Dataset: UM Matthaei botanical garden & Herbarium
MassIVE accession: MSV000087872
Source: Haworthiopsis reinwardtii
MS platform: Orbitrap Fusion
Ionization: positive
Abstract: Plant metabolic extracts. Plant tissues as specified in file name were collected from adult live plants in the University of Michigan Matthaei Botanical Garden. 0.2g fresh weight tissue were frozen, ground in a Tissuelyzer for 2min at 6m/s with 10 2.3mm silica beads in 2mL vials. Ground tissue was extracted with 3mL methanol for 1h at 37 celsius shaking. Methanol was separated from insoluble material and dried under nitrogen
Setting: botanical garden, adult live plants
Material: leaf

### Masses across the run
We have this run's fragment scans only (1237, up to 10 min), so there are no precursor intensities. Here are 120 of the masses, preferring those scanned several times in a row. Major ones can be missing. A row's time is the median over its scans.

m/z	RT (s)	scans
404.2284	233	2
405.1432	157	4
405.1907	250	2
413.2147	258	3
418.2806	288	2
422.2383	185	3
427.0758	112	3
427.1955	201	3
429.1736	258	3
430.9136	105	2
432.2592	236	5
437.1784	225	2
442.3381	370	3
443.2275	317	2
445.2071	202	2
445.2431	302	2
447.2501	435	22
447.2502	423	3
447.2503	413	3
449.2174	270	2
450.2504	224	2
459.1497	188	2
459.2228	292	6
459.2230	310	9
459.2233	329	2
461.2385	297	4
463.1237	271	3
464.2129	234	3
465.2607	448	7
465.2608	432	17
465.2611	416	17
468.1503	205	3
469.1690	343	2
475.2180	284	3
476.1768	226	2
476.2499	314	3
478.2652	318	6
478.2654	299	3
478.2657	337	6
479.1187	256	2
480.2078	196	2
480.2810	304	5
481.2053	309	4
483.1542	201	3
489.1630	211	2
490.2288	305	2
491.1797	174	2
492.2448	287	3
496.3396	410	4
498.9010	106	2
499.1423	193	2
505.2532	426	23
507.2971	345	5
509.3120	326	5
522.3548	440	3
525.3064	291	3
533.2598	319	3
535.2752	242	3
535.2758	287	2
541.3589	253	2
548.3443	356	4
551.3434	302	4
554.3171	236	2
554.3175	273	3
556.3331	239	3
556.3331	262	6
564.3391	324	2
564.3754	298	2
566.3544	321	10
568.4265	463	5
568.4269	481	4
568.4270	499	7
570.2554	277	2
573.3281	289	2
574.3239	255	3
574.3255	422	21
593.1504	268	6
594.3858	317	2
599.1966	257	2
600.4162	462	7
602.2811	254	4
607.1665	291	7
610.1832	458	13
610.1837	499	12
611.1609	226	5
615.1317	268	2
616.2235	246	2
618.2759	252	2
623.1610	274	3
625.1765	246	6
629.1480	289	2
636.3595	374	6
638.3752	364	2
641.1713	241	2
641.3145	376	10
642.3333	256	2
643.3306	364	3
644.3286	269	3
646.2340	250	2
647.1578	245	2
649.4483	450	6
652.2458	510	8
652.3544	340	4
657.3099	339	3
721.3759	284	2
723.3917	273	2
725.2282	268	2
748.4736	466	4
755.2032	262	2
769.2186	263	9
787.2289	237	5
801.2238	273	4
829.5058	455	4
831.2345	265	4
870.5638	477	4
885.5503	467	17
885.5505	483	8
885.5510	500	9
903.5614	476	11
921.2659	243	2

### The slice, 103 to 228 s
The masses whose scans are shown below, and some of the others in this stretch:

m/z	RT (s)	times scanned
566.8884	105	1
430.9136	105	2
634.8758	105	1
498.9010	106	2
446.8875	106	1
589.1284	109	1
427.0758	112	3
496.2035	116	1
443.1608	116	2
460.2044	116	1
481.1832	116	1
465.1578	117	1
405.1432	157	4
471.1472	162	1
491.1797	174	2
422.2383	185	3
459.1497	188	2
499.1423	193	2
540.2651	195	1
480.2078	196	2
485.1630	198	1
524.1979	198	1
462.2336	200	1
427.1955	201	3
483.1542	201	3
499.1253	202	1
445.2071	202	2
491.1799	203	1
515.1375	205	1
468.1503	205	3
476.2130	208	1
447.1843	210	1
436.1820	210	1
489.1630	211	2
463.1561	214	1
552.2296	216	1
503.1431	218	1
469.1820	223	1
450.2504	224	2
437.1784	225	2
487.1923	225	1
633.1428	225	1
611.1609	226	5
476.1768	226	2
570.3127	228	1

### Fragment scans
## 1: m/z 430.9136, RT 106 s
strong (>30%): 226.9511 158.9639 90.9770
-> Likely salt cluster ion. Confidence 0.80.

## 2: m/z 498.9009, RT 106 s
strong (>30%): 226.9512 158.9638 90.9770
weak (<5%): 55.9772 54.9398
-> Likely salt cluster ion. Confidence 0.96.

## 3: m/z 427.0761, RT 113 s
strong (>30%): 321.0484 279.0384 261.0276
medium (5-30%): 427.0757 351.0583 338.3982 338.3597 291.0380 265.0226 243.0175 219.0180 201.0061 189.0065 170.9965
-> Precursor loses C6H10O5 to 265.0226. Tentative formulas, best first: C19H20N2NaO4S2+, score 0.11. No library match.

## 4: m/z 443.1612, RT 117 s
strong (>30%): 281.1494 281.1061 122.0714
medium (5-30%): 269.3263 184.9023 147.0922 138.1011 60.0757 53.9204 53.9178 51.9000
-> Fragments with one fitting formula: 147.0922 C9H11N2+, 122.0714 C6H8N3+. No formula scored well. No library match.

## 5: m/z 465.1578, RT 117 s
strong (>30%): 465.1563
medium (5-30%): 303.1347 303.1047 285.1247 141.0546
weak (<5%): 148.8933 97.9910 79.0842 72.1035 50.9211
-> Composition C17H30NaO13+; not identified further. This ion alone may not settle the call.

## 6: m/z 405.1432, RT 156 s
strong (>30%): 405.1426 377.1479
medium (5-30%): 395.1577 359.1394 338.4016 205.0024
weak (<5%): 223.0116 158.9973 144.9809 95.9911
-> Precursor loses CO to 377.1479, CH2O2 to 359.1394. Tentative formulas, best first: C14H31O9P2+, score 0.47; C15H25N4O7S+, score 0.19. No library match.

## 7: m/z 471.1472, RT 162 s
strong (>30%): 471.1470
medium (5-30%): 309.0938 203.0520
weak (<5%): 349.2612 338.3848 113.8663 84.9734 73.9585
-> Tentative composition C19H28NaO12+. Confidence 0.79.
Structure candidates for C19H28O12 [M+Na]+, most likely first: COC(=O)C1=COC(OC2OC(CO)C(O)C(O)C2O)C2C1CCC2(O)COC(C)=O (0.14); something else (0.86)
Peak formulas, by exact mass: m/z 471.1470 C19H28NaO12+ (precursor); m/z 309.0938 C13H18NaO7+ loss of C6H10O5; m/z 203.0520 C6H12NaO6+

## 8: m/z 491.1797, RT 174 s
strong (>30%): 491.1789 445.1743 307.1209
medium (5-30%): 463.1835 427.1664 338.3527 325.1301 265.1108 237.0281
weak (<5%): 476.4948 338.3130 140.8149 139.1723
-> Precursor loses CO to 463.1835, CH2O2 to 445.1743. No formula scored well. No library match.

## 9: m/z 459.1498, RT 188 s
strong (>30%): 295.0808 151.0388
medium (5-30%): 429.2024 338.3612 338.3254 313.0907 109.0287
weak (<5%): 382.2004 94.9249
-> Composition C20H27O12+; not identified further. Confidence 0.95.
Peak formulas, by exact mass: m/z 313.0907 C14H17O8+ loss of C6H10O4; m/z 295.0808 C14H15O7+ loss of C6H12O5; m/z 151.0388 C8H7O3+; m/z 109.0287 C6H5O2+

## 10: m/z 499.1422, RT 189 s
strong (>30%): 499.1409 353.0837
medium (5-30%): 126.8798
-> Composition C20H28NaO13+; not identified further. This scan alone may not settle the call. Confidence 0.94.
Peak formulas, by exact mass: m/z 499.1409 C20H28NaO13+ (precursor); m/z 353.0837 C14H18NaO9+ loss of C6H10O4

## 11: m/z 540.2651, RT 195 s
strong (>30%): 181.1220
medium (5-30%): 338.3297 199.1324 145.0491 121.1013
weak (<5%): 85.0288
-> Ion C23H42NO13+, likely [M+NH4]+ of C23H38O13; structure open. Confidence 0.97.
Peak formulas, by exact mass: m/z 199.1324 C11H19O3+; m/z 181.1220 C11H17O2+; m/z 145.0491 C6H9O4+; m/z 121.1013 C9H13+; m/z 85.0288 C4H5O2+

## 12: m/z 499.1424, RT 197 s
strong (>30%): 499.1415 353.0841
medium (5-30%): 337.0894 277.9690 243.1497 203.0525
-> Composition C20H28NaO13+; not identified further. Confidence 0.97.
Peak formulas, by exact mass: m/z 499.1415 C20H28NaO13+ (precursor); m/z 353.0841 C14H18NaO9+ loss of C6H10O4; m/z 337.0894 C14H18NaO8+ loss of C6H10O5; m/z 203.0525 C6H12NaO6+

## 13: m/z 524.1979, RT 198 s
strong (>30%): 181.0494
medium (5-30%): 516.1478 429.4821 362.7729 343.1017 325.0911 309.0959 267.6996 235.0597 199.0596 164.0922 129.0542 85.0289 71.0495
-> Ion C21H34NO14+, likely [M+NH4]+ of C21H30O14; structure open. Confidence 0.78.
Peak formulas, by exact mass: m/z 343.1017 C15H19O9+ loss of C6H15NO5; m/z 235.0597 C12H11O5+; m/z 199.0596 C9H11O5+; m/z 181.0494 C9H9O4+; m/z 164.0922 C6H14NO4+; m/z 129.0542 C6H9O3+; m/z 85.0289 C4H5O2+; m/z 71.0495 C4H7O+

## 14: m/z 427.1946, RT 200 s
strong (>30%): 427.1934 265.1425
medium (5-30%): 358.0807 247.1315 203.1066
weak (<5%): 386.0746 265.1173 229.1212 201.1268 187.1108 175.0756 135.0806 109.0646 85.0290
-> Precursor loses C6H10O5 to 265.1425, C6H12O6 to 247.1315. Fragments with one fitting formula: 135.0806 C9H11O+, 85.0290 C4H5O2+. No formula scored well. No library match.

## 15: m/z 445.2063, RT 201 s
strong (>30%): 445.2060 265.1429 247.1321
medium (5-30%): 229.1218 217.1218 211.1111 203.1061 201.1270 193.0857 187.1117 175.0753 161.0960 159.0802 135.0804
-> Level 3: C21H32O10 | [M+H]+ | CC(C=CC1(O)C2(C)COC1(C)CC(OC1OC(CO)C(O)C(O)C1O)C2)=CC(=O)O or isomer.
Peak formulas, by exact mass: m/z 445.2060 C21H33O10+ (precursor); m/z 265.1429 C15H21O4+ loss of C6H12O6; m/z 247.1321 C15H19O3+ loss of C6H14O7; m/z 229.1218 C15H17O2+; m/z 217.1218 C14H17O2+; m/z 211.1111 C15H15O+; m/z 193.0857 C11H13O3+; m/z 187.1117 C13H15O+

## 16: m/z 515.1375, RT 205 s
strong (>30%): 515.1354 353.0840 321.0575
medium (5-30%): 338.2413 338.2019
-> Composition C20H28NaO14+; not identified further. Confidence 0.92.
Peak formulas, by exact mass: m/z 515.1354 C20H28NaO14+ (precursor); m/z 353.0840 C14H18NaO9+ loss of C6H10O5; m/z 321.0575 C13H14NaO8+ loss of C7H14O6

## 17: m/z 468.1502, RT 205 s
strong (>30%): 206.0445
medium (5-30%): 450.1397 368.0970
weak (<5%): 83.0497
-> Tentative composition C21H26NO11+. Confidence 0.57.
Peak formulas, by exact mass: m/z 450.1397 C21H24NO10+ loss of H2O; m/z 368.0970 C16H18NO9+ loss of C5H8O2; m/z 206.0445 C10H8NO4+

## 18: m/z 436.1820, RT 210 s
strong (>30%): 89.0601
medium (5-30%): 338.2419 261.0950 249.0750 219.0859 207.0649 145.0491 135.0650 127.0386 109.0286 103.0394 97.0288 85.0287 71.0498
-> Ion C18H30NO11+, likely [M+NH4]+ of C18H26O11; structure open. Confidence 0.96. Class: Organooxygen compounds.
Peak formulas, by exact mass: m/z 219.0859 C9H15O6+; m/z 207.0649 C11H11O4+; m/z 145.0491 C6H9O4+; m/z 135.0650 C5H11O4+; m/z 127.0386 C6H7O3+; m/z 109.0286 C6H5O2+; m/z 103.0394 C4H7O3+; m/z 97.0288 C5H5O2+; m/z 89.0601 C4H9O2+; m/z 85.0287 C4H5O2+; m/z 71.0498 C4H7O+

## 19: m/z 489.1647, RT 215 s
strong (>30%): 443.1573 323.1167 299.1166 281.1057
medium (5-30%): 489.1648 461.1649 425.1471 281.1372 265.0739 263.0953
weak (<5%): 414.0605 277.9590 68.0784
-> Tentative formulas, best first: C18H33O13S+, score 0.59. If right, neutral C18H32O13S, [M+H]+. If C18H33O13S+: assigned product ions: 443.1573 C17H31O11S+, 425.1471 C17H29O10S+, 323.1167 C13H23O7S+, 299.1166 C11H23O7S+, 281.1372 C15H21O5+, 281.1057 C11H21O6S+, 265.0739 C10H17O6S+, 263.0953 C11H19O5S+. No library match.

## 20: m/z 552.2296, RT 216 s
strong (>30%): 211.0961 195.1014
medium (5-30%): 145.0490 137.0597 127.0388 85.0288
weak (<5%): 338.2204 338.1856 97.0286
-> Ion C23H38NO14+, likely [M+NH4]+ of C23H34O14; structure open. Confidence 0.96.
Peak formulas, by exact mass: m/z 211.0961 C11H15O4+; m/z 195.1014 C11H15O3+; m/z 145.0490 C6H9O4+; m/z 137.0597 C8H9O2+; m/z 127.0388 C6H7O3+; m/z 85.0288 C4H5O2+

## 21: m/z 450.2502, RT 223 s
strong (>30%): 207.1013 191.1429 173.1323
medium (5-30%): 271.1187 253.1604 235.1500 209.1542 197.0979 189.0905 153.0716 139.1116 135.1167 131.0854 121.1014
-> Fragments with one fitting formula: 173.1323 C13H17+, 135.1167 C10H15+, 131.0854 C10H11+, 121.1014 C9H13+. No formula scored well. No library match.

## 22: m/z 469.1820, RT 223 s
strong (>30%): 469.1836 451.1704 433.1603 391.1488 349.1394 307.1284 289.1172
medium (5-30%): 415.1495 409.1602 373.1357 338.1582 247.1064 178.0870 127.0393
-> Tentative composition C21H29N2O10+. This ion alone may not settle the call. Confidence 0.77.
Peak formulas, by exact mass: m/z 469.1836 C21H29N2O10+ (precursor); m/z 451.1704 C21H27N2O9+ loss of H2O; m/z 433.1603 C21H25N2O8+ loss of 2 H2O; m/z 415.1495 C21H23N2O7+ loss of 3 H2O; m/z 409.1602 C19H25N2O8+ loss of C2H4O2; m/z 391.1488 C19H23N2O7+ loss of C2H6O3; m/z 373.1357 C16H23NO9+•; m/z 349.1394 C17H21N2O6+ loss of C4H8O4; m/z 307.1284 C15H19N2O5+ loss of C6H10O5; m/z 289.1172 C15H17N2O4+ loss of C6H12O6; m/z 178.0870 C10H12NO2+; m/z 127.0393 C6H7O3+

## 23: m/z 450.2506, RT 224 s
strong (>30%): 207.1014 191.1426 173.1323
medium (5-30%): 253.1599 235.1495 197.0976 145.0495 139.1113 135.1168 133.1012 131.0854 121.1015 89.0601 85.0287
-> Fragments with one fitting formula: 173.1323 C13H17+, 135.1168 C10H15+, 133.1012 C10H13+, 131.0854 C10H11+, 121.1015 C9H13+, 89.0601 C4H9O2+, 85.0287 C4H5O2+. No formula scored well. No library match.

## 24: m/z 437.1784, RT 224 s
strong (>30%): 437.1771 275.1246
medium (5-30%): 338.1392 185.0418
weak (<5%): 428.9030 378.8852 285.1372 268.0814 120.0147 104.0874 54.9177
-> Tentative composition C20H30NaO9+. Confidence 0.84.
Peak formulas, by exact mass: m/z 437.1771 C20H30NaO9+ (precursor); m/z 275.1246 C14H20NaO4+ loss of C6H10O5; m/z 185.0418 C6H10NaO5+

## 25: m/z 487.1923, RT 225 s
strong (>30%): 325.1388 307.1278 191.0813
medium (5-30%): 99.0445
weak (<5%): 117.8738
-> Ion C21H31N2O11+, likely [M+H]+ of C21H30N2O11; structure open. Confidence 0.79.
Peak formulas, by exact mass: m/z 325.1388 C15H21N2O6+ loss of C6H10O5; m/z 307.1278 C15H19N2O5+ loss of C6H12O6; m/z 191.0813 C10H11N2O2+; m/z 99.0445 C5H7O2+

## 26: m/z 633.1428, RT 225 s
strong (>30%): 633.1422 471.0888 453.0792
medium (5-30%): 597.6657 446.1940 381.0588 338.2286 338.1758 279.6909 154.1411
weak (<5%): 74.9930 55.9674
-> [M+Na]+ of C27H30O16; a weak lead is Lutonarin, O=c1cc(-c2ccc(O)c(O)c2)oc2cc(OC3OC(CO)C(O)C(O)C3O)c(C3OC(CO)C(O)C(O)C3O)c(O)c12 or something close to it. Confidence 0.52. Class: Flavonoids.
Structure candidates for C27H30O16 [M+Na]+, most likely first: Lutonarin, O=c1cc(-c2ccc(O)c(O)c2)oc2cc(OC3OC(CO)C(O)C(O)C3O)c(C3OC(CO)C(O)C(O)C3O)c(O)c12 (0.19); Meloside L, O=c1cc(-c2ccc(O)c(O)c2)oc2cc(O)c(C3OC(CO)C(O)C(O)C3OC3OC(CO)C(O)C(O)C3O)c(O)c12 (0.06); 2''-O-Galactopyranosylorientin, O=c1cc(-c2ccc(O)c(O)c2)oc2c(C3OC(CO)C(O)C(O)C3OC3OC(CO)C(O)C(O)C3O)c(O)cc(O)c12 (0.04); something else (0.71)
Peak formulas, by exact mass: m/z 633.1422 C27H30NaO16+ (precursor); m/z 471.0888 C21H20NaO11+ loss of C6H10O5; m/z 453.0792 C21H18NaO10+ loss of C6H12O6; m/z 381.0588 C18H14NaO8+

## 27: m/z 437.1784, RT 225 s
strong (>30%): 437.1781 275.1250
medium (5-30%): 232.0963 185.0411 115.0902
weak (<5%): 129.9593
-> Tentative composition C20H30NaO9+. Confidence 0.71.
Peak formulas, by exact mass: m/z 437.1781 C20H30NaO9+ (precursor); m/z 275.1250 C14H20NaO4+ loss of C6H10O5

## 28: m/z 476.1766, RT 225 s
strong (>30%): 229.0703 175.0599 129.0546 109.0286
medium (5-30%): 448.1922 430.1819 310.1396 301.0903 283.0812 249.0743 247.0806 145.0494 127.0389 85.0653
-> Ion C20H30NO12+, likely [M+NH4]+ of C20H26O12; structure open. Confidence 0.78.
Peak formulas, by exact mass: m/z 283.0812 C13H15O7+ loss of C7H15NO5; m/z 247.0806 C10H15O7+; m/z 229.0703 C10H13O6+; m/z 175.0599 C7H11O5+; m/z 145.0494 C6H9O4+; m/z 129.0546 C6H9O3+; m/z 127.0389 C6H7O3+; m/z 109.0286 C6H5O2+; m/z 85.0653 C5H9O+

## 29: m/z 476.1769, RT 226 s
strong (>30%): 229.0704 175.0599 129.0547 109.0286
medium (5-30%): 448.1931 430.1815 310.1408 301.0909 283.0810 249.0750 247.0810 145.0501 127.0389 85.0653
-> Ion C20H30NO12+, likely [M+NH4]+ of C20H26O12; structure open. Confidence 0.78.
Peak formulas, by exact mass: m/z 310.1408 C16H22O6+•; m/z 301.0909 C13H17O8+ loss of C7H13NO4; m/z 283.0810 C13H15O7+ loss of C7H15NO5; m/z 249.0750 C13H13O5+; m/z 247.0810 C10H15O7+; m/z 229.0704 C10H13O6+; m/z 175.0599 C7H11O5+; m/z 145.0501 C6H9O4+; m/z 129.0547 C6H9O3+; m/z 127.0389 C6H7O3+; m/z 109.0286 C6H5O2+; m/z 85.0653 C5H9O+

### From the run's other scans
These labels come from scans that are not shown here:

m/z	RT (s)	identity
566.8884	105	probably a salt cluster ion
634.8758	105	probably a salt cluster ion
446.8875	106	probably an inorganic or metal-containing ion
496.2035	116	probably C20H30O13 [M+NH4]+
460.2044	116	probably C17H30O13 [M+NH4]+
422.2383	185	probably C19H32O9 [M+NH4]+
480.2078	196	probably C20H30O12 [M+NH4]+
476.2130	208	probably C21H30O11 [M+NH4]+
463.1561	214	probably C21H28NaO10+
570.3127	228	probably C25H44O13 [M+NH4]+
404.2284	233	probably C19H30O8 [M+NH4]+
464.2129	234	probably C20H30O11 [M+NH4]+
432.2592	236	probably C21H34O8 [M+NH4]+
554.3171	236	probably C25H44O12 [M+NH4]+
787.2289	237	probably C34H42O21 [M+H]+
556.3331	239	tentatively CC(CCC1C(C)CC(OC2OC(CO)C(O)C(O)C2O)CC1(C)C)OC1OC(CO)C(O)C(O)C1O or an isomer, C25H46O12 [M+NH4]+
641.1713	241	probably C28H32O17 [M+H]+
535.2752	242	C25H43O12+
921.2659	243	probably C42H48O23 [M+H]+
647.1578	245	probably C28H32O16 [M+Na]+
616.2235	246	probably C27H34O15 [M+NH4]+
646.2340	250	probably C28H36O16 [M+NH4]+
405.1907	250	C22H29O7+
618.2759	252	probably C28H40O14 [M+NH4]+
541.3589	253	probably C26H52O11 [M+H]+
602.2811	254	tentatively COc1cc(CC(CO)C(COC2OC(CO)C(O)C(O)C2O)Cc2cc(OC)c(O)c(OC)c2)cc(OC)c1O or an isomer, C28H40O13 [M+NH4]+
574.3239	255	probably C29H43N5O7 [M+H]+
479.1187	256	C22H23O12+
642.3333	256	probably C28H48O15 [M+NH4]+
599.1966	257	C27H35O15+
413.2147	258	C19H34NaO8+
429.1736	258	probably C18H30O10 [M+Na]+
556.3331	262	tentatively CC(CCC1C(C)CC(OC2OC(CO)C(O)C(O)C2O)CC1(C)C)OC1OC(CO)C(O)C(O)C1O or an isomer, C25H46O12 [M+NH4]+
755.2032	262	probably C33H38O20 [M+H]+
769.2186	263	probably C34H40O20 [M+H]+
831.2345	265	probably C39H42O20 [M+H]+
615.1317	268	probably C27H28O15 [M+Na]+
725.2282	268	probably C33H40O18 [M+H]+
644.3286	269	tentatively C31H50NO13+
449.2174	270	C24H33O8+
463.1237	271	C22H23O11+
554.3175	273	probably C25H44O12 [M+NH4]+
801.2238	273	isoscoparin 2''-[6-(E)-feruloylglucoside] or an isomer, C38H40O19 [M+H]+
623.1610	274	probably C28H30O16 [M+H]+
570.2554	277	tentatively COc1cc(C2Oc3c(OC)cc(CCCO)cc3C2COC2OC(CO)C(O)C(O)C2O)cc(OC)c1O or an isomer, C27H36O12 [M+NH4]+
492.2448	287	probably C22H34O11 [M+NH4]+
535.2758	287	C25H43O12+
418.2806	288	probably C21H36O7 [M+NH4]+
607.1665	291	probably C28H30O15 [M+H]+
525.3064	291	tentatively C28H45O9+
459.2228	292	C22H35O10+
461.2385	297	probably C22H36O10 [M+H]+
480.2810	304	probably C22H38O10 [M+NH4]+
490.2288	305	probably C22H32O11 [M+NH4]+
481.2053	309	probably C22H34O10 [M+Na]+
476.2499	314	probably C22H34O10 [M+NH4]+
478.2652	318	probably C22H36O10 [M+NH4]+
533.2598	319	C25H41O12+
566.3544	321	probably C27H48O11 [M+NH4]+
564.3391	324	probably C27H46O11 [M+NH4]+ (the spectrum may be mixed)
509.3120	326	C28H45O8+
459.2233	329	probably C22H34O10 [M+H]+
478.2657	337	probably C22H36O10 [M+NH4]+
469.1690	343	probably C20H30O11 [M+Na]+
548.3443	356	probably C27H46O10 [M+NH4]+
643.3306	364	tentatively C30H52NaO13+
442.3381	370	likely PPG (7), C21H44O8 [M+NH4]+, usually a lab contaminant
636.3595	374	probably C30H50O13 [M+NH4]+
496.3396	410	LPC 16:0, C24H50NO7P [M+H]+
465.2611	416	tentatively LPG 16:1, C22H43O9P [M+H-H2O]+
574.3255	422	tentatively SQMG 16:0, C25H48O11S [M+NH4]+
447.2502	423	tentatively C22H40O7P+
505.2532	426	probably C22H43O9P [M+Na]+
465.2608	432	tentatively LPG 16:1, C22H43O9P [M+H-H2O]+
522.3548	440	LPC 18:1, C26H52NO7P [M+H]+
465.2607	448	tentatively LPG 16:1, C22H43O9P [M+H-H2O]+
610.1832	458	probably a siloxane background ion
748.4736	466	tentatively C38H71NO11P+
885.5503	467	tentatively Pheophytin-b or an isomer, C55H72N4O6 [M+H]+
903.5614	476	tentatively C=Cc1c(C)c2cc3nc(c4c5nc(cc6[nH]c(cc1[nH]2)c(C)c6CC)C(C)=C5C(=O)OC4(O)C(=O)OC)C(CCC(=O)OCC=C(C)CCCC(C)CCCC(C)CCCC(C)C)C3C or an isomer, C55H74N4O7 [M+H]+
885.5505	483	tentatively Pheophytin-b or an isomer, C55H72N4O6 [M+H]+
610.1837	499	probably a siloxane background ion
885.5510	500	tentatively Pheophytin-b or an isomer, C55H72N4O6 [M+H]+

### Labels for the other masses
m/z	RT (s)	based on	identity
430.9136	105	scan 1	probably a salt cluster ion
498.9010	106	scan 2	probably a salt cluster ion
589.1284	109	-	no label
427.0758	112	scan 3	no label
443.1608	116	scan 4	no label
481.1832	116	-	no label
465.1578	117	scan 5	probably C17H30NaO13+
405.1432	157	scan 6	no label
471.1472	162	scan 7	tentatively C19H28NaO12+
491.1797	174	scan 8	no label
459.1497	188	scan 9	C20H27O12+
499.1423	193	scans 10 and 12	probably C20H28NaO13+
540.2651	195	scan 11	probably C23H38O13 [M+NH4]+
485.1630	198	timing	probably [M+Na]+ of the molecule that gives 480.2078 (C20H30O12)
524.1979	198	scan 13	probably C21H30O14 [M+NH4]+
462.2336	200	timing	probably [M+NH4]+ of the molecule that gives 445.2071 (C21H32O10)
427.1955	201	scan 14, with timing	probably [M+H-H2O]+ of the molecule that gives 445.2071 (C21H32O10)
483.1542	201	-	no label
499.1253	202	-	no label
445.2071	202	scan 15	tentatively CC(C=CC1(O)C2(C)COC1(C)CC(OC1OC(CO)C(O)C(O)C1O)C2)=CC(=O)O or an isomer, C21H32O10 [M+H]+
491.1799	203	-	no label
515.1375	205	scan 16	C20H28NaO14+
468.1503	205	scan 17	tentatively C21H26NO11+
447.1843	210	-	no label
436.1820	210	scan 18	probably C18H26O11 [M+NH4]+
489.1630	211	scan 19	no label
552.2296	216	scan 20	probably C23H34O14 [M+NH4]+
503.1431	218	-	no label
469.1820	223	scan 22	tentatively C21H29N2O10+
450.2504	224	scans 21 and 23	no label
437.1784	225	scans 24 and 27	tentatively C20H30NaO9+
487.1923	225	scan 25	probably C21H30N2O11 [M+H]+
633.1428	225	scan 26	tentatively Lutonarin or an isomer, C27H30O16 [M+Na]+
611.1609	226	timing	probably [M+H]+ of the molecule that gives 633.1428 (tentatively Lutonarin or an isomer)
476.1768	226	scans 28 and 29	probably C20H26O12 [M+NH4]+
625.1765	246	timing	probably [M+H]+ of the molecule that gives 647.1578 (C28H32O16)
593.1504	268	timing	probably [M+H]+ of the molecule that gives 615.1317 (C27H28O15)
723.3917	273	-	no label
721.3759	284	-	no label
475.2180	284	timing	probably [M+H]+ of the molecule that gives 492.2448 (C22H34O11)
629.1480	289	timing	probably [M+Na]+ of the molecule that gives 607.1665 (C28H30O15)
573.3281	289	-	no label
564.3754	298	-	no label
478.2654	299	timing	probably [M+NH4]+ of the molecule that gives 461.2385 (C22H36O10)
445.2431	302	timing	probably [M+H-H2O]+ of the molecule that gives 480.2810 (C22H38O10)
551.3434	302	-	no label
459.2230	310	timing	probably [M+H]+ of the molecule that gives 476.2499 (C22H34O10)
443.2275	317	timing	probably [M+H-H2O]+ of the molecule that gives 478.2652 (C22H36O10)
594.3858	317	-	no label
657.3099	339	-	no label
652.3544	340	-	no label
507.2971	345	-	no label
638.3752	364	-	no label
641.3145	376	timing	probably [M+Na]+ of the molecule that gives 636.3595 (C30H50O13)
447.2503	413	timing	probably [M+H-2H2O]+ of the molecule that gives 465.2611 (tentatively LPG 16:1)
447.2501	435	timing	probably [M+H-2H2O]+ of the molecule that gives 465.2608 (tentatively LPG 16:1)
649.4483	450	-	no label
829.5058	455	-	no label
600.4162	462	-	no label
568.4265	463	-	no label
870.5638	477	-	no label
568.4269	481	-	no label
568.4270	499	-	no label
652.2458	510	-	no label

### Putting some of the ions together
- At 196 s, 2 masses probably come from one molecule, C20H30O12: 480.2078 [M+NH4]+ and 485.1630 [M+Na]+.
- At 202 s, 3 masses probably come from one molecule, tentatively CC(C=CC1(O)C2(C)COC1(C)CC(OC1OC(CO)C(O)C(O)C1O)C2)=CC(=O)O or an isomer (C21H32O10): 445.2071 [M+H]+, 462.2336 [M+NH4]+ and 427.1955 [M+H-H2O]+.
- At 225 s, 2 masses probably come from one molecule, tentatively Lutonarin or an isomer (C27H30O16): 633.1428 [M+Na]+ and 611.1609 [M+H]+.
- At 245 s, 2 masses probably come from one molecule, C28H32O16: 647.1578 [M+Na]+ and 625.1765 [M+H]+.
- At 268 s, 2 masses probably come from one molecule, C27H28O15: 615.1317 [M+Na]+ and 593.1504 [M+H]+.
- At 287 s, 2 masses probably come from one molecule, C22H34O11: 492.2448 [M+NH4]+ and 475.2180 [M+H]+.
- At 291 s, 2 masses probably come from one molecule, C28H30O15: 607.1665 [M+H]+ and 629.1480 [M+Na]+.
- At 297 s, 2 masses probably come from one molecule, C22H36O10: 461.2385 [M+H]+ and 478.2654 [M+NH4]+.
- At 304 s, 2 masses probably come from one molecule, C22H38O10: 480.2810 [M+NH4]+ and 445.2431 [M+H-H2O]+.
- At 314 s, 2 masses probably come from one molecule, C22H34O10: 476.2499 [M+NH4]+ and 459.2230 [M+H]+.
- At 318 s, 2 masses probably come from one molecule, C22H36O10: 478.2652 [M+NH4]+ and 443.2275 [M+H-H2O]+.
- At 374 s, 2 masses probably come from one molecule, C30H50O13: 636.3595 [M+NH4]+ and 641.3145 [M+Na]+.
- At 416 s, 2 masses probably come from one molecule, tentatively LPG 16:1 (C22H43O9P): 465.2611 [M+H-H2O]+ and 447.2503 [M+H-2H2O]+.
- At 432 s, 2 masses probably come from one molecule, tentatively LPG 16:1 (C22H43O9P): 465.2608 [M+H-H2O]+ and 447.2501 [M+H-2H2O]+.